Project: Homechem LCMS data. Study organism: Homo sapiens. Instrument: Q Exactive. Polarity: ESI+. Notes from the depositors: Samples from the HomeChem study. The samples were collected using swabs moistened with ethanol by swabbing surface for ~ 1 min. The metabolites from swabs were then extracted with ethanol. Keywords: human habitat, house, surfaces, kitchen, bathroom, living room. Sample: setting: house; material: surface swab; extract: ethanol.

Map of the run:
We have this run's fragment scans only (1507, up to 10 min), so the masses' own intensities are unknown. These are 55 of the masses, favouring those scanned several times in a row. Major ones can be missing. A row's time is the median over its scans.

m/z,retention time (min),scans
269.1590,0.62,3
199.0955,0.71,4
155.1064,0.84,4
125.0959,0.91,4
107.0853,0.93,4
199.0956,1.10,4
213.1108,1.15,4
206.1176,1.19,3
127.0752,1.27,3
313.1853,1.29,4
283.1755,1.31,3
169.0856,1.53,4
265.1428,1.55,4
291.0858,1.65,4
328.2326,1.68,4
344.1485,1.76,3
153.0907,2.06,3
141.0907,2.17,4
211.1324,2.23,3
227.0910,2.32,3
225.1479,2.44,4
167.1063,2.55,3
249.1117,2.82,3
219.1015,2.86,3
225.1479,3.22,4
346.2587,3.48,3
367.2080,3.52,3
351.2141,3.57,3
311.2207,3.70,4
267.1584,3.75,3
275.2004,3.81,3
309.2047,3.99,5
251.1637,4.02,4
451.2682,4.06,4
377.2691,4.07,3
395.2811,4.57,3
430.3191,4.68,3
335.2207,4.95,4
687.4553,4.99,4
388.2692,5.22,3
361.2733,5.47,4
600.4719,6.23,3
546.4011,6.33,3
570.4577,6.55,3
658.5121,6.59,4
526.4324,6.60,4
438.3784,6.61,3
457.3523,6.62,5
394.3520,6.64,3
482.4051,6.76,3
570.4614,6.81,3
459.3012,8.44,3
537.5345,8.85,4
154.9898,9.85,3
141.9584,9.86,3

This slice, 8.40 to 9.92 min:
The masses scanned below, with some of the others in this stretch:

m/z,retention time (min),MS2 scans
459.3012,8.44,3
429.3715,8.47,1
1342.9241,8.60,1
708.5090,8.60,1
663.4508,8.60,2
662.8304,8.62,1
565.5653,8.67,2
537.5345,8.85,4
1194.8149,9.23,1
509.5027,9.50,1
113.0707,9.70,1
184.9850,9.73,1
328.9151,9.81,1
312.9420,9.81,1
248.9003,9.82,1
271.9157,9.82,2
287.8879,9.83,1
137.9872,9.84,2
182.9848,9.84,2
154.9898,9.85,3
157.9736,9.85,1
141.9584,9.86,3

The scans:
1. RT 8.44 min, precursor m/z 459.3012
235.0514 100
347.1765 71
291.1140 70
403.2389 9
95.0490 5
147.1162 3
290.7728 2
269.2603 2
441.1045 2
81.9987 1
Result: Likely formula C28H43O3P ([M+H]+, ion C28H44O3P+). Confidence 0.90. Class: Benzene and substituted derivatives.
Candidates for C28H43O3P [M+H]+, with the chance of each:
- bis(2,4-ditert-butylphenyl) hydrogen phosphite, CC(C)(C)c1ccc(OP(O)Oc2ccc(C(C)(C)C)cc2C(C)(C)C)c(C(C)(C)C)c1, p=0.49
- bis(3,5-ditert-butylphenyl) hydrogen phosphite, CC(C)(C)c1cc(OP(O)Oc2cc(C(C)(C)C)cc(C(C)(C)C)c2)cc(C(C)(C)C)c1, p=0.03
- bis(3,4-ditert-butylphenyl) hydrogen phosphite, CC(C)(C)c1ccc(OP(O)Oc2ccc(C(C)(C)C)c(C(C)(C)C)c2)cc1C(C)(C)C, p=0.03
- other, p=0.45
Peaks:
- 235.0514: C12H12O3P+
- 291.1140: C16H20O3P+
- 347.1765: C20H28O3P+
- 403.2389: C24H36O3P+

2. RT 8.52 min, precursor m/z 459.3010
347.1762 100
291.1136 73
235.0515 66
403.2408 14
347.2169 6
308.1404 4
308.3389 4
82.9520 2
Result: Likely formula C28H43O3P ([M+H]+, ion C28H44O3P+). Confidence 0.90. Class: Benzene and substituted derivatives.
Candidates for C28H43O3P [M+H]+, with the chance of each:
- bis(2,4-ditert-butylphenyl) hydrogen phosphite, CC(C)(C)c1ccc(OP(O)Oc2ccc(C(C)(C)C)cc2C(C)(C)C)c(C(C)(C)C)c1, p=0.49
- bis(3,5-ditert-butylphenyl) hydrogen phosphite, CC(C)(C)c1cc(OP(O)Oc2cc(C(C)(C)C)cc(C(C)(C)C)c2)cc(C(C)(C)C)c1, p=0.03
- bis(3,4-ditert-butylphenyl) hydrogen phosphite, CC(C)(C)c1ccc(OP(O)Oc2ccc(C(C)(C)C)c(C(C)(C)C)c2)cc1C(C)(C)C, p=0.03
- other, p=0.45
Peaks:
- 235.0515: C12H12O3P+
- 291.1136: C16H20O3P+
- 347.1762: C20H28O3P+

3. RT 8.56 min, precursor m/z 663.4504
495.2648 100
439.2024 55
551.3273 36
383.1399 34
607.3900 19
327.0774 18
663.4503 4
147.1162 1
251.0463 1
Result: Level 2: Tris(2,4-di-tert-butylphenyl)phosphate | C42H63O4P | [M+H]+ | CC(C)(C)c1ccc(OP(=O)(Oc2ccc(C(C)(C)C)cc2C(C)(C)C)Oc2ccc(C(C)(C)C)cc2C(C)(C)C)c(C(C)(C)C)c1. Class: Organic acids and derivatives > Organic phosphoric acids and derivatives.
Peaks:
- 383.1399: C22H24O4P+
- 439.2024: C26H32O4P+
- 495.2648: C30H40O4P+
- 551.3273: C34H48O4P+
- 607.3900: C38H56O4P+
- 663.4503: C42H64O4P+ (precursor)

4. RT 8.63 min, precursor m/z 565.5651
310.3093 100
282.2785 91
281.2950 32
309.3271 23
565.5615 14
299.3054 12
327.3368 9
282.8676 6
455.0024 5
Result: Likely N-[2-(hexadecanoylamino)ethyl]octadecanamide, CCCCCCCCCCCCCCCCCC(=O)NCCNC(=O)CCCCCCCCCCCCCCC or a close isomer (C36H72N2O2, [M+H]+). Confidence 0.73. Class: Fatty Acyls.
Peaks:
- 281.2950: C18H37N2+
- 282.2785: C18H36NO+
- 299.3054: C18H39N2O+
- 309.3271: C20H41N2+
- 310.3093: C20H40NO+
- 327.3368: C20H43N2O+
- 565.5615: C36H73N2O2+ (precursor)

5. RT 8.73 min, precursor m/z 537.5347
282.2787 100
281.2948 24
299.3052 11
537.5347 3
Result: Likely N-[2-(hexadecanoylamino)ethyl]hexadecanamide, CCCCCCCCCCCCCCCC(=O)NCCNC(=O)CCCCCCCCCCCCCCC or a close isomer (C34H68N2O2, [M+H]+). Confidence 0.73. Class: Fatty Acyls.
Peaks:
- 281.2948: C18H37N2+
- 282.2787: C18H36NO+
- 299.3052: C18H39N2O+
- 537.5347: C34H69N2O2+ (precursor)

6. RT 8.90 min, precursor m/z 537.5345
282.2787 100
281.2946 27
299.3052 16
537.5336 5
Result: Likely N-[2-(hexadecanoylamino)ethyl]hexadecanamide, CCCCCCCCCCCCCCCC(=O)NCCNC(=O)CCCCCCCCCCCCCCC or a close isomer (C34H68N2O2, [M+H]+). Confidence 0.73. Class: Fatty Acyls.
Peaks:
- 281.2946: C18H37N2+
- 282.2787: C18H36NO+
- 299.3052: C18H39N2O+
- 537.5336: C34H69N2O2+ (precursor)

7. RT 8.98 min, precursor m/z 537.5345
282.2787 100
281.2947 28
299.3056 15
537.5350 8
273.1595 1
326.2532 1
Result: Likely N-[2-(hexadecanoylamino)ethyl]hexadecanamide, CCCCCCCCCCCCCCCC(=O)NCCNC(=O)CCCCCCCCCCCCCCC or a close isomer (C34H68N2O2, [M+H]+). Confidence 0.73. Class: Fatty Acyls.
Peaks:
- 281.2947: C18H37N2+
- 282.2787: C18H36NO+
- 299.3056: C18H39N2O+
- 537.5350: C34H69N2O2+ (precursor)

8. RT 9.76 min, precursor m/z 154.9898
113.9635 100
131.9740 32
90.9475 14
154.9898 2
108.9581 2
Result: Reads as inorganic or metal-containing ion. Confidence 0.80.

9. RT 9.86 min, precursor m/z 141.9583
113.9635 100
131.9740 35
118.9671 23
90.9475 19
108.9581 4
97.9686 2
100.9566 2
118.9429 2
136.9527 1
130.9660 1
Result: Reads as inorganic or metal-containing ion. Confidence 0.80.

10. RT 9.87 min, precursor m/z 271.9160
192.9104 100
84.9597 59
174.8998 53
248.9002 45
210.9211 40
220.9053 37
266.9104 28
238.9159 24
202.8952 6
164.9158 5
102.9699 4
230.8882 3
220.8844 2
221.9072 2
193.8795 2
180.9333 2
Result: Reads as inorganic or metal-containing ion. Confidence 0.80.

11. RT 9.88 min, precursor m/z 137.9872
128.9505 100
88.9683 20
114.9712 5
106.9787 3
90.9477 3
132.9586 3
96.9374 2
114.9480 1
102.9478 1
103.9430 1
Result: Reads as inorganic or metal-containing ion. Confidence 0.80.

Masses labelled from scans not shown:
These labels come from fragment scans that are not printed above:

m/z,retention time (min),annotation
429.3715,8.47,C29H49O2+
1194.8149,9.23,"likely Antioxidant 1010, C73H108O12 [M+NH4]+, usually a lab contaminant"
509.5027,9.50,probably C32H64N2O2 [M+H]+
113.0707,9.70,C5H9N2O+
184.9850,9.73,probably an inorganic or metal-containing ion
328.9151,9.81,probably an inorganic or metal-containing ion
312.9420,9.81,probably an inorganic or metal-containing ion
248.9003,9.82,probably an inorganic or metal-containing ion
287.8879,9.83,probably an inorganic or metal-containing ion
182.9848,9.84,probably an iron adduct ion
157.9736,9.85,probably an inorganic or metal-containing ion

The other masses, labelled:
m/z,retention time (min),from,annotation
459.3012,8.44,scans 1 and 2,probably C28H43O3P [M+H]+
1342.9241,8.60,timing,"probably [2M+NH4]+ of the molecule that gives 663.4508 (putatively Tris(2,4-di-tert-butylphenyl)phosphate), usually a lab contaminant"
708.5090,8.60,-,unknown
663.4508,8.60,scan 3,"putatively Tris(2,4-di-tert-butylphenyl)phosphate, C42H63O4P [M+H]+, usually a lab contaminant"
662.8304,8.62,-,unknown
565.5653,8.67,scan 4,"likely N-[2-(hexadecanoylamino)ethyl]octadecanamide or an isomer, C36H72N2O2 [M+H]+, usually a lab contaminant"
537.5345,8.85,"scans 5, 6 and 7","likely N-[2-(hexadecanoylamino)ethyl]hexadecanamide or an isomer, C34H68N2O2 [M+H]+, usually a lab contaminant"
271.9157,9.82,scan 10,probably an inorganic or metal-containing ion
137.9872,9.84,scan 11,probably an inorganic or metal-containing ion
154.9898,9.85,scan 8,probably an inorganic or metal-containing ion
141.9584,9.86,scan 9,probably an inorganic or metal-containing ion

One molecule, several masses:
- At 8.60 min, 2 masses probably come from one molecule, putatively Tris(2,4-di-tert-butylphenyl)phosphate (C42H63O4P), usually a lab contaminant: 663.4508 [M+H]+ and 1342.9241 [2M+NH4]+.